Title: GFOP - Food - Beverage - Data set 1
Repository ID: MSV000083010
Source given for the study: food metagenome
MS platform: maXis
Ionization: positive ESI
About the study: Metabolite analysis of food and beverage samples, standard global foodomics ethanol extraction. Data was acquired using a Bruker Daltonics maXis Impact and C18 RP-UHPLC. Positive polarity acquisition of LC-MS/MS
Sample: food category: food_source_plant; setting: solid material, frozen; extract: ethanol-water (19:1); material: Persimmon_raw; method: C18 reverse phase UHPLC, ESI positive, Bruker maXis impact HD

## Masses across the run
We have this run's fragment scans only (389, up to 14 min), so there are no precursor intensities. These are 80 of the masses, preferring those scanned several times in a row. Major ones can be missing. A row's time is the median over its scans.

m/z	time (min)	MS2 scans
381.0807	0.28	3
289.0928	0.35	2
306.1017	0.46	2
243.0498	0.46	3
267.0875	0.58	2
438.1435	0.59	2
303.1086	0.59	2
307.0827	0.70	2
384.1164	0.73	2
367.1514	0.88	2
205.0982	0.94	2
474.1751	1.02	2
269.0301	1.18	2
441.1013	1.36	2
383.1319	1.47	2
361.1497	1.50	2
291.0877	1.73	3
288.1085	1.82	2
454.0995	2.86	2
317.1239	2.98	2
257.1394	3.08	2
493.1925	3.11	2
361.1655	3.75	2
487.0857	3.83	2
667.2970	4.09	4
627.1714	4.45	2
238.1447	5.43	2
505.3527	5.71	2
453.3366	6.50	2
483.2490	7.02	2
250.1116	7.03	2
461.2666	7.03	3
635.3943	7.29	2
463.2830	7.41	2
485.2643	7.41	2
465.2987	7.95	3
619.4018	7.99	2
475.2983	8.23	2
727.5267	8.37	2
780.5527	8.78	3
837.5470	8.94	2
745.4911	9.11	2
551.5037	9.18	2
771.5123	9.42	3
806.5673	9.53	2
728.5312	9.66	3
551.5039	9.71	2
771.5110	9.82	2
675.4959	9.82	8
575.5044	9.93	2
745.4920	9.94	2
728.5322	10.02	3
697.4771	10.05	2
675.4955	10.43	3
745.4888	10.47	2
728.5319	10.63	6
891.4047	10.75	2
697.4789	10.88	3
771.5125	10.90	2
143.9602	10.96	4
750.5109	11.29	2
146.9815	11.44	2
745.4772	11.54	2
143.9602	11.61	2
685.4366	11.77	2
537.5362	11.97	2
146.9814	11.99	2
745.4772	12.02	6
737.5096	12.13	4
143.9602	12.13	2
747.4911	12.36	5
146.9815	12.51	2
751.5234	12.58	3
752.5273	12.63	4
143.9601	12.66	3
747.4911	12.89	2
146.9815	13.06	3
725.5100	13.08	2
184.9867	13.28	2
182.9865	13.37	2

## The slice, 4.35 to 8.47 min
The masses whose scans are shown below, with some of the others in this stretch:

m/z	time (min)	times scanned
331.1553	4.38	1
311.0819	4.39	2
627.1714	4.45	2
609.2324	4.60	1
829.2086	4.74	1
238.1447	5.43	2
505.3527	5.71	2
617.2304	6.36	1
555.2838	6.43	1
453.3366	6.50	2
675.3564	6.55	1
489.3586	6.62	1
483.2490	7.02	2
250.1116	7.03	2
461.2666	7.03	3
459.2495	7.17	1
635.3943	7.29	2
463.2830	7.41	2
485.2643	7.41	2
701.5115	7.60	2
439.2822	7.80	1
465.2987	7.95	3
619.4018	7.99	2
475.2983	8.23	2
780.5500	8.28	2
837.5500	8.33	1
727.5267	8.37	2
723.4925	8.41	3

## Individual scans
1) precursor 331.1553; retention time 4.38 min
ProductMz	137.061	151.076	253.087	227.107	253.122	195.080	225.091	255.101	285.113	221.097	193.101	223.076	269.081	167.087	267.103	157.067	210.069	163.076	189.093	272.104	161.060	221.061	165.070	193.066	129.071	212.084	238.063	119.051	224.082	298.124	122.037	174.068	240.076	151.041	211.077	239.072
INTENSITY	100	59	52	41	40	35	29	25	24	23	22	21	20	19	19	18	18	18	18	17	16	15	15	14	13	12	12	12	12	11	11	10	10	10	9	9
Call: Ion formula C19H23O5+; adduct and structure open. (p = 1.00).
Annotated peaks:
- m/z 298.124 C18H18O4+•
- m/z 285.113 C17H17O4+ (C2H6O lost)
- m/z 272.104 C16H16O4+•
- m/z 269.081 C16H13O4+
- m/z 267.103 C17H15O3+
- m/z 253.122 C17H17O2+ (C2H6O3 lost)
- m/z 253.087 C16H13O3+
- m/z 227.107 C15H15O2+
- m/z 225.091 C15H13O2+
- m/z 221.097 C16H13O+
- m/z 212.084 C14H12O2+•
- m/z 211.077 C14H11O2+
- m/z 210.069 C14H10O2+•
- m/z 189.093 C12H13O2+
- m/z 174.068 C11H10O2+•
- m/z 167.087 C13H11+
- m/z 165.070 C13H9+
- m/z 163.076 C10H11O2+
- m/z 161.060 C10H9O2+
- m/z 157.067 C11H9O+
- m/z 151.076 C9H11O2+
- m/z 151.041 C8H7O3+
- m/z 137.061 C8H9O2+
- m/z 129.071 C10H9+
- m/z 122.037 C7H6O2+•
- m/z 119.051 C8H7O+

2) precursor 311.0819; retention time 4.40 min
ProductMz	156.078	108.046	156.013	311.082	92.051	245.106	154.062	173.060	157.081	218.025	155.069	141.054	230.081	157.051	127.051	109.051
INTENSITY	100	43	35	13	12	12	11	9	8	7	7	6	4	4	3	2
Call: Likely Sulfadimethoxine, COc1cc(NS(=O)(=O)c2ccc(N)cc2)nc(OC)n1 (C12H14N4O4S, [M+H]+). (p = 0.79). Class: Benzene and substituted derivatives.
Annotated peaks:
- m/z 311.082 precursor
- m/z 245.106 C12H13N4O2+ (H2O2S lost)
- m/z 218.025 C6H8N3O4S+ from *S(=O)(=O)Nc1cc(OC)nc(OC)n1
- m/z 156.078 C6H10N3O2+ from *Nc1cc(OC)nc(OC)n1
- m/z 156.013 C6H6NO2S+ from *S(=O)(=O)c1ccc(N)cc1
- m/z 154.062 C6H8N3O2+ from *Nc1cc(OC)nc(OC)n1
- m/z 108.046 C6H6NO+
- m/z 92.051 C6H6N+ from *c1ccc(N)cc1
Possible structures for C12H14N4O4S [M+H]+ (probability):
- Sulfadimethoxine, COc1cc(NS(=O)(=O)c2ccc(N)cc2)nc(OC)n1: 0.79
- sulphamoprine, COc1cc(OC)nc(NS(=O)(=O)c2ccc(N)cc2)n1: 0.09
- Sulfadoxine, COc1ncnc(NS(=O)(=O)c2ccc(N)cc2)c1OC: 0.05
- not listed: 0.07

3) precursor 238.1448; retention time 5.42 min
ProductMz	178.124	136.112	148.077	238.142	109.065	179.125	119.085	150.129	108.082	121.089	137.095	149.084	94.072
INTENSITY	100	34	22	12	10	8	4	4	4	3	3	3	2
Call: Ion C13H20NO3+, likely [M+H]+ of C13H19NO3; structure open. (p = 0.85).
Annotated peaks:
- m/z 178.124 C11H16NO+ (C2H4O2 lost)
- m/z 150.129 C10H16N+ (C3H4O3 lost)
- m/z 148.077 C9H10NO+ (C4H10O2 lost)
- m/z 136.112 C9H14N+
- m/z 119.085 C9H11+
- m/z 109.065 C7H9O+

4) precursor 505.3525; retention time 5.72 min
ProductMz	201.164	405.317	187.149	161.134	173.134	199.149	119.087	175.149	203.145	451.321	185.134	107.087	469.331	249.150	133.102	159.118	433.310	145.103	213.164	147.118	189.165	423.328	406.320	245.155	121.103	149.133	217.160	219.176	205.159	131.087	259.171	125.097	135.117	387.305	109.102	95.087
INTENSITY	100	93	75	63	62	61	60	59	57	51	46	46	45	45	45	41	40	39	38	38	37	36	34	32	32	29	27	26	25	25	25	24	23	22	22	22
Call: Ion C30H49O6+, likely [M+H]+ of C30H48O6; structure open. (p = 0.97). Class: Prenol lipids.
Annotated peaks:
- m/z 469.331 C30H45O4+ (2 H2O lost)
- m/z 451.321 C30H43O3+ (3 H2O lost)
- m/z 423.328 C29H43O2+
- m/z 405.317 C29H41O+
- m/z 387.305 C29H39+
- m/z 259.171 C17H23O2+
- m/z 249.150 C15H21O3+
- m/z 245.155 C16H21O2+
- m/z 219.176 C15H23O+
- m/z 217.160 C15H21O+
- m/z 213.164 C16H21+
- m/z 205.159 C14H21O+
- m/z 203.145 C14H19O+
- m/z 201.164 C15H21+
- m/z 199.149 C15H19+
- m/z 189.165 C14H21+
- m/z 187.149 C14H19+
- m/z 185.134 C14H17+
- m/z 175.149 C13H19+
- m/z 173.134 C13H17+
- m/z 161.134 C12H17+
- m/z 159.118 C12H15+
- m/z 149.133 C11H17+
- m/z 147.118 C11H15+
- m/z 145.103 C11H13+
- m/z 135.117 C10H15+
- m/z 133.102 C10H13+
- m/z 131.087 C10H11+
- m/z 125.097 C8H13O+
- m/z 121.103 C9H13+
- m/z 119.087 C9H11+
- m/z 109.102 C8H13+
- m/z 107.087 C8H11+
- m/z 95.087 C7H11+
Possible structures for C30H48O6 [M+H]+ (probability):
- Myrianthic acid, CC1CCC2(C(=O)O)CCC3(C)C(=CCC4C5(C)CC(O)C(O)C(C)(CO)C5CCC43C)C2C1(C)O: 0.15
- Arjungenin, CC1(C)CCC2(C(=O)O)CCC3(C)C(=CCC4C5(C)CC(O)C(O)C(C)(CO)C5CCC43C)C2C1O: 0.10
- 1,2,3,19-Tetrahydroxyurs-12-en-28-oic acid, CC1CCC2(C(=O)O)CCC3(C)C(=CCC4C5(C)C(O)C(O)C(O)C(C)(C)C5CCC43C)C2C1(C)O: 0.04
- not listed: 0.71

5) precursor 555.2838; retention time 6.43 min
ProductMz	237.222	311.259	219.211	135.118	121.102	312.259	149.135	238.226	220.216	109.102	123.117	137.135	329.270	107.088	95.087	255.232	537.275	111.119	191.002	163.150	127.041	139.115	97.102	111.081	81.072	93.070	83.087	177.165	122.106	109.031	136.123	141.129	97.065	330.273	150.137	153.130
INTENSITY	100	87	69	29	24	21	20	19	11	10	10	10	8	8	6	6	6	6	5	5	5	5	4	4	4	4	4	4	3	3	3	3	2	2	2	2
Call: Tentatively the lipid SQMG 16:1 (C25H46O11S, [M+H]+). (p = 0.68).
Annotated peaks:
- m/z 537.275 C25H45O10S+ (H2O lost)
- m/z 329.270 C19H37O4+
- m/z 311.259 C19H35O3+
- m/z 255.232 C16H31O2+
- m/z 237.222 C16H29O+
- m/z 219.211 C16H27+
- m/z 191.002 C6H7O5S+
- m/z 163.150 C12H19+
- m/z 149.135 C11H17+
- m/z 135.118 C10H15+
- m/z 123.117 C9H15+
- m/z 121.102 C9H13+
- m/z 111.119 C8H15+
- m/z 111.081 C7H11O+
- m/z 109.102 C8H13+
- m/z 97.102 C7H13+
- m/z 95.087 C7H11+
- m/z 81.072 C6H9+

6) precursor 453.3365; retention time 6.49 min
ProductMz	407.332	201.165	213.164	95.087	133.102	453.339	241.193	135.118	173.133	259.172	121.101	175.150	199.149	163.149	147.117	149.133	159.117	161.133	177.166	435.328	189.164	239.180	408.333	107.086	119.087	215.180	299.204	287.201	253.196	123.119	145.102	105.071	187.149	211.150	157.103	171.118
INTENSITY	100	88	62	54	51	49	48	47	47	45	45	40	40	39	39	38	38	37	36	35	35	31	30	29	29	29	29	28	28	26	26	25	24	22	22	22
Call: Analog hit: Maslinic acid | CC1(C)CCC2(C(=O)O)CCC3(C)C(=CCC4C5(C)CC(O)C(O)C(C)(C)C5CCC43C)C2C1 | [M+H-H2O]+ | delta -2.0157 | -H2. Ion formula C30H45O3+. The scaffold is a hypothesis.
Annotated peaks:
- m/z 453.339 precursor
- m/z 435.328 C30H43O2+ (H2O lost)
- m/z 407.332 C29H43O+ (CH2O2 lost)
- m/z 299.204 C20H27O2+
- m/z 287.201 C19H27O2+
- m/z 259.172 C17H23O2+
- m/z 253.196 C19H25+
- m/z 239.180 C18H23+
- m/z 215.180 C16H23+
- m/z 213.164 C16H21+
- m/z 211.150 C16H19+
- m/z 201.165 C15H21+
- m/z 199.149 C15H19+
- m/z 189.164 C14H21+
- m/z 187.149 C14H19+
- m/z 175.150 C13H19+
- m/z 173.133 C13H17+
- m/z 171.118 C13H15+
- m/z 163.149 C12H19+
- m/z 161.133 C12H17+
- m/z 159.117 C12H15+
- m/z 157.103 C12H13+
- m/z 149.133 C11H17+
- m/z 147.117 C11H15+
- m/z 145.102 C11H13+
- m/z 135.118 C10H15+
- m/z 133.102 C10H13+
- m/z 123.119 C9H15+
- m/z 121.101 C9H13+
- m/z 119.087 C9H11+
- m/z 107.086 C8H11+
- m/z 105.071 C8H9+
- m/z 95.087 C7H11+

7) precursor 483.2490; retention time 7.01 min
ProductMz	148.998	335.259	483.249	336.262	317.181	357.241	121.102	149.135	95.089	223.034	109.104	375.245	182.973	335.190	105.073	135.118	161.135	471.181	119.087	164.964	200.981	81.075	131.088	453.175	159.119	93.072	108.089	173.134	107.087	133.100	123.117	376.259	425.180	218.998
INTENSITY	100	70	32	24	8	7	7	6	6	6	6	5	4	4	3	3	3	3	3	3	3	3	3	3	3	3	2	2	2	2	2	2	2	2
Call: Ion C23H41NaO7P+, likely [M+Na]+ of C23H41O7P; structure open. (p = 0.97). Class: Glycerophospholipids.
Annotated peaks:
- m/z 483.249 precursor
- m/z 149.135 C11H17+
- m/z 148.998 C2H7NaO4P+
- m/z 121.102 C9H13+
Possible structures for C23H41O7P [M+Na]+ (probability):
- CCC=CCC=CCC=CCCCCCCCC(=O)OCC(O)COP(=O)(O)OCC: 0.43
- CCC=CCC=CCC=CCCCCCCCC(=O)OC(CO)COP(=O)(O)OCC (in silico): 0.03
- not listed: 0.54

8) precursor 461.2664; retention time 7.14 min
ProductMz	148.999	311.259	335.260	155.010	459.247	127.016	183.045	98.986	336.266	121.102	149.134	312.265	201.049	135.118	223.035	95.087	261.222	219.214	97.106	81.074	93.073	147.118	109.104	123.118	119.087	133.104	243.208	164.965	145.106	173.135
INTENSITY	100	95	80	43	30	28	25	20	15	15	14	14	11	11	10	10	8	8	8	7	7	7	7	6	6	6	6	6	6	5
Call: Elutes with scan 7, and the two masses fit one molecule, C23H41O7P, as [M+Na]+ there and [M+H]+ here. That would make the ion C23H42O7P+.
Annotated peaks:
- m/z 336.266 C21H36O3+•
- m/z 335.260 C21H35O3+
- m/z 311.259 C19H35O3+
- m/z 261.222 C18H29O+
- m/z 183.045 C12H7O2+
- m/z 149.134 C11H17+
- m/z 147.118 C11H15+
- m/z 135.118 C10H15+
- m/z 127.016 C2H8O4P+
- m/z 123.118 C9H15+
- m/z 121.102 C9H13+
- m/z 119.087 C9H11+
- m/z 98.986 H4O4P+
- m/z 95.087 C7H11+

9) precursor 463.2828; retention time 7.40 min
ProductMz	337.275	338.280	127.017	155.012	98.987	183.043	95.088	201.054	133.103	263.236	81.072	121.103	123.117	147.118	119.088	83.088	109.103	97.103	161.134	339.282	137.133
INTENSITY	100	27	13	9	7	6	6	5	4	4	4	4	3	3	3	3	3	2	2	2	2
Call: Tentatively CCCCCC=CCC=CCCCCCCCC(=O)OCC(O)COP(=O)(O)OCC or a related isomer (C23H43O7P, [M+H]+). (p = 0.53). Class: Glycerophospholipids.
Annotated peaks:
- m/z 337.275 C21H37O3+
- m/z 201.054 C5H14O6P+
- m/z 183.043 C5H12O5P+
- m/z 155.012 C3H8O5P+
- m/z 127.017 C2H8O4P+
Possible structures for C23H43O7P [M+H]+ (probability):
- CCCCCC=CCC=CCCCCCCCC(=O)OCC(O)COP(=O)(O)OCC: 0.41
- CCCCCC=CCC=CCCCCCCCC(=O)OC(CO)COP(=O)(O)OCC (in silico): 0.05
- not listed: 0.54

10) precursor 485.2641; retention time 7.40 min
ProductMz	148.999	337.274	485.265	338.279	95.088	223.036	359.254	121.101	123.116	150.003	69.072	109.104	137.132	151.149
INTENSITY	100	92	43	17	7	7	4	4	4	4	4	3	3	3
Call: Appears at about the same time as scan 9, and together they fit one molecule, C23H43O7P, as [M+H]+ there and [M+Na]+ here. Tentatively CCCCCC=CCC=CCCCCCCCC(=O)OCC(O)COP(=O)(O)OCC or a related isomer (C23H43O7P, [M+Na]+). (p = 0.52). Class: Glycerophospholipids.
Annotated peaks:
- m/z 485.265 precursor
- m/z 223.036 C5H13NaO6P+
- m/z 148.999 C2H7NaO4P+
Possible structures for C23H43O7P [M+Na]+ (probability):
- CCCCCC=CCC=CCCCCCCCC(=O)OCC(O)COP(=O)(O)OCC: 0.35
- CCCCCC=CCC=CCCCCCCCC(=O)OCC(O)COP(=O)(OC)OC (in silico): 0.07
- not listed: 0.58

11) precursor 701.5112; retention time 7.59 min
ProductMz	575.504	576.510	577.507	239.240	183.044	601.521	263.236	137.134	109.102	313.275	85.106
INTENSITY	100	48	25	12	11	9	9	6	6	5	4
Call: Tentatively 1-palmitoyl-2-linoleoyl-glycero-3-phosphoethanol, CCCCCC=CCC=CCCCCCCCC(=O)OC(COC(=O)CCCCCCCCCCCCCCC)COP(=O)(O)OCC or a related isomer (C39H73O8P, [M+H]+). (p = 0.54). Class: Glycerophospholipids.
Annotated peaks:
- m/z 601.521 C39H69O4+
- m/z 575.504 C37H67O4+
- m/z 313.275 C19H37O3+
- m/z 239.240 C16H31O+
- m/z 183.044 C12H7O2+
- m/z 137.134 C10H17+
- m/z 109.102 C8H13+

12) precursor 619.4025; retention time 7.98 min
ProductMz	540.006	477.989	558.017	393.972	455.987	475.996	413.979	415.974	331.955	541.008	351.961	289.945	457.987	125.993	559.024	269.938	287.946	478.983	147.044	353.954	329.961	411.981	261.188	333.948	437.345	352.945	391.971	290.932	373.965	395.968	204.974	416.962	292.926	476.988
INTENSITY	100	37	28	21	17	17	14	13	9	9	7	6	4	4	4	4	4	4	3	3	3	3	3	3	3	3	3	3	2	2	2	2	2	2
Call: Ion formula C39H55O6+; adduct and structure open. A better scan would help confirm this. Some main peaks are unassigned, so the spectrum may be mixed.

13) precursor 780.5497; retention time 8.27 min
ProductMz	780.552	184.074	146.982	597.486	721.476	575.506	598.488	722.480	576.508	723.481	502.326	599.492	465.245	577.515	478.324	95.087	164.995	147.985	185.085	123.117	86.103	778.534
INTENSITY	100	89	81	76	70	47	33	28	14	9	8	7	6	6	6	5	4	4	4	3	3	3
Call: Ion formula probably C42H80NNaO8P+. A better scan would help confirm this. (p = 0.88).
Annotated peaks:
- m/z 780.552 precursor
- m/z 146.982 C2H5NaO4P+

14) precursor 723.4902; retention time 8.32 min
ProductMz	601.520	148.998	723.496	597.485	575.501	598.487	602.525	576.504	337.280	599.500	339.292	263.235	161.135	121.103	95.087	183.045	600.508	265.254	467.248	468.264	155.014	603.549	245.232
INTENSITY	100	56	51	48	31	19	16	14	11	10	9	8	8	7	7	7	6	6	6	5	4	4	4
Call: Ion C39H73NaO8P+, likely [M+Na]+ of C39H73O8P; structure open. (p = 0.83). Class: Glycerophospholipids.
Annotated peaks:
- m/z 723.496 precursor
- m/z 601.520 C37H70NaO4+
- m/z 263.235 C16H32NaO+
- m/z 183.045 C12H7O2+
- m/z 161.135 C12H17+
- m/z 148.998 C2H7NaO4P+
- m/z 121.103 C9H13+

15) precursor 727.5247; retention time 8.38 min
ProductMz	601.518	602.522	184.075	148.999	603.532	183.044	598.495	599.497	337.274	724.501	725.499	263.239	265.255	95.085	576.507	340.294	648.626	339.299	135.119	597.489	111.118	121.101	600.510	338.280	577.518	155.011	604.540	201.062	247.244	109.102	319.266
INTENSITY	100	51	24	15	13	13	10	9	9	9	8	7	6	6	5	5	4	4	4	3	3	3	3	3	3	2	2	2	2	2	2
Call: Ion C41H76O8P+, likely [M+H]+ of C41H75O8P; structure open. (p = 0.92).
Annotated peaks:
- m/z 337.274 C21H37O3+
- m/z 265.255 C18H33O+
- m/z 263.239 C18H31O+
- m/z 183.044 C5H12O5P+

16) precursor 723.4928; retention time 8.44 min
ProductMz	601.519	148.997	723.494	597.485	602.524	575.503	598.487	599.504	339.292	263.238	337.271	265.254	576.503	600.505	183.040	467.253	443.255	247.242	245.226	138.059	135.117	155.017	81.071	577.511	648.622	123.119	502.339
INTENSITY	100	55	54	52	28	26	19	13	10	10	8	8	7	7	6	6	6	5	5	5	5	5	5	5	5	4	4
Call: Ion C39H73NaO8P+, likely [M+Na]+ of C39H73O8P; structure open. (p = 0.83). Class: Glycerophospholipids.
Annotated peaks:
- m/z 723.494 precursor
- m/z 601.519 C37H70NaO4+
- m/z 599.504 C37H68NaO4+
- m/z 443.255 C21H41NaO6P+
- m/z 339.292 C21H39O3+
- m/z 265.254 C18H33O+
- m/z 135.117 C10H15+
- m/z 81.071 C6H9+

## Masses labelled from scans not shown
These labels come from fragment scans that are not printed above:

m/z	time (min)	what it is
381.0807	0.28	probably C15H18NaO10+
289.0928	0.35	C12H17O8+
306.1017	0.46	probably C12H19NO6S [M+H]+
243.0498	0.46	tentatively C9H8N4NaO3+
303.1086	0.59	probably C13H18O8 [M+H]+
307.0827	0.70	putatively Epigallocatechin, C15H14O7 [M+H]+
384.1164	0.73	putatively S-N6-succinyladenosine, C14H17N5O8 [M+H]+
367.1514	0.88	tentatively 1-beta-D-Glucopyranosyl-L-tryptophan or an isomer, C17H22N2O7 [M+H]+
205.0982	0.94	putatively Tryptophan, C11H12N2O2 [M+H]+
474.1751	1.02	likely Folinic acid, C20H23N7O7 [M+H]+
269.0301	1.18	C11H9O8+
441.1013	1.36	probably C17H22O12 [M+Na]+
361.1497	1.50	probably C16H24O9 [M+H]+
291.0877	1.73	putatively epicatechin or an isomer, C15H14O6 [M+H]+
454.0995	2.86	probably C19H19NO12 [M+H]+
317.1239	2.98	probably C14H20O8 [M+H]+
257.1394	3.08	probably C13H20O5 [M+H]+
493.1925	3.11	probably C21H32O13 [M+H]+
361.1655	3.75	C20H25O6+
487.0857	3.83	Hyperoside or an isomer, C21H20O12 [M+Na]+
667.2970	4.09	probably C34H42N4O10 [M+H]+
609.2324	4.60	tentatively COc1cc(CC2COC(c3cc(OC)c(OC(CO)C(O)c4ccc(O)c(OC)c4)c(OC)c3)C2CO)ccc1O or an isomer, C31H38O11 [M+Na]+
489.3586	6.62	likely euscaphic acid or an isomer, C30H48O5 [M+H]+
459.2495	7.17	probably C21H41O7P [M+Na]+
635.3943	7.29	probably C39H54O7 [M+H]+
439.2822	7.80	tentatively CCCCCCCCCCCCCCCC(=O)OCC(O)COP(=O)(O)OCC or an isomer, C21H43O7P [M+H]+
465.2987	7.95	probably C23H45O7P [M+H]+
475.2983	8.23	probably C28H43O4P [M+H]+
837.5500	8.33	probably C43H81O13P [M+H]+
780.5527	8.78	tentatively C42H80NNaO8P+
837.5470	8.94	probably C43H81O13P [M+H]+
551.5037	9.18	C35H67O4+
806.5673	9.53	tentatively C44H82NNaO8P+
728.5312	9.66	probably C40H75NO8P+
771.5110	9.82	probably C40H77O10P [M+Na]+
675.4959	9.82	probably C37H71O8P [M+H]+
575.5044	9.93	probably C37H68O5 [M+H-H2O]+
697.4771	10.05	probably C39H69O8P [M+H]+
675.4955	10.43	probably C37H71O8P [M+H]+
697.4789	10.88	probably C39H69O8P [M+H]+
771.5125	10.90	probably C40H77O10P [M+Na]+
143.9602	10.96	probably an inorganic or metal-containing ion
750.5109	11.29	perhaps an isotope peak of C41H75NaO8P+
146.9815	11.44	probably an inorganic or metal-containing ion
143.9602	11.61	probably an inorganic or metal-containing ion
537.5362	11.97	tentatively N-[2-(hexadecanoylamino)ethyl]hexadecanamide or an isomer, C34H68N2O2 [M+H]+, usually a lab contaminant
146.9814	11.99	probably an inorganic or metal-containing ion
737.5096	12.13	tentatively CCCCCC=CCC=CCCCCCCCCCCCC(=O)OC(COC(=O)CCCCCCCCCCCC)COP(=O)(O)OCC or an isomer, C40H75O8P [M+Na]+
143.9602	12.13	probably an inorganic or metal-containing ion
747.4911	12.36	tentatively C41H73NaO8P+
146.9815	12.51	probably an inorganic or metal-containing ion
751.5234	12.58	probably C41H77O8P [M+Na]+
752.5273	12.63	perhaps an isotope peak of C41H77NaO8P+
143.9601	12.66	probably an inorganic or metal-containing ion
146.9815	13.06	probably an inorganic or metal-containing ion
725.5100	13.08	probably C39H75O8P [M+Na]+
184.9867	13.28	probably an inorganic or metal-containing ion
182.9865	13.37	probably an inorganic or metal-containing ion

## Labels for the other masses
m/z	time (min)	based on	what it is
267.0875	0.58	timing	probably [M+H-2H2O]+ of the molecule that gives 303.1086 (C13H18O8)
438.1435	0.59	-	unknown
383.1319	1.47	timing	probably [M+Na]+ of the molecule that gives 361.1497 (C16H24O9)
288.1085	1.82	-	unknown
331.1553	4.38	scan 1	C19H23O5+
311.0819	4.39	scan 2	likely Sulfadimethoxine, C12H14N4O4S [M+H]+, often an added standard
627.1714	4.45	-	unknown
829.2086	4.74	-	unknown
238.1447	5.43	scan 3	probably C13H19NO3 [M+H]+
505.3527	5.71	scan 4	probably C30H48O6 [M+H]+
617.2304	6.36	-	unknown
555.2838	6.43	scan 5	tentatively SQMG 16:1, C25H46O11S [M+H]+
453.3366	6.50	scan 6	C30H45O3+
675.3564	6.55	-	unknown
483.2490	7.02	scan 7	probably C23H41O7P [M+Na]+
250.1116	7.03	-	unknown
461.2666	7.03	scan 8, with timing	probably [M+H]+ of the molecule that gives 483.2490 (C23H41O7P)
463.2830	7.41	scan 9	tentatively CCCCCC=CCC=CCCCCCCCC(=O)OCC(O)COP(=O)(O)OCC or an isomer, C23H43O7P [M+H]+
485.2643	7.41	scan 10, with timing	probably [M+Na]+ of the molecule that gives 463.2830 (tentatively CCCCCC=CCC=CCCCCCCCC(=O)OCC(O)COP(=O)(O)OCC or an isomer)
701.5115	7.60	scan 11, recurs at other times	tentatively 1-palmitoyl-2-linoleoyl-glycero-3-phosphoethanol or an isomer, C39H73O8P [M+H]+ (perhaps background, or a peak's tail)
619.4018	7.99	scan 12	probably C39H55O6+ (the spectrum may be mixed)
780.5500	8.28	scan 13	tentatively C42H80NNaO8P+
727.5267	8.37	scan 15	probably C41H75O8P [M+H]+
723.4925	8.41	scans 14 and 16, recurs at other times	probably C39H73O8P [M+Na]+ (perhaps background, or a peak's tail)
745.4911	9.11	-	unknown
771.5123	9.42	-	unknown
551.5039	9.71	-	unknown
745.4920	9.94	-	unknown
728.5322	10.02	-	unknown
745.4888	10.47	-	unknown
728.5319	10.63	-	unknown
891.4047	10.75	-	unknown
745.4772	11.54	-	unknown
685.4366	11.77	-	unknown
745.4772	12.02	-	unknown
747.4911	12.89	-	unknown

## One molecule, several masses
- At 0.59 min, 2 masses probably come from one molecule, C13H18O8: 303.1086 [M+H]+ and 267.0875 [M+H-2H2O]+.
- At 1.50 min, 2 masses probably come from one molecule, C16H24O9: 361.1497 [M+H]+ and 383.1319 [M+Na]+.
- At 7.02 min, 2 masses probably come from one molecule, C23H41O7P: 483.2490 [M+Na]+ and 461.2666 [M+H]+.
- At 7.41 min, 2 masses probably come from one molecule, tentatively CCCCCC=CCC=CCCCCCCCC(=O)OCC(O)COP(=O)(O)OCC or an isomer (C23H43O7P): 463.2830 [M+H]+ and 485.2643 [M+Na]+.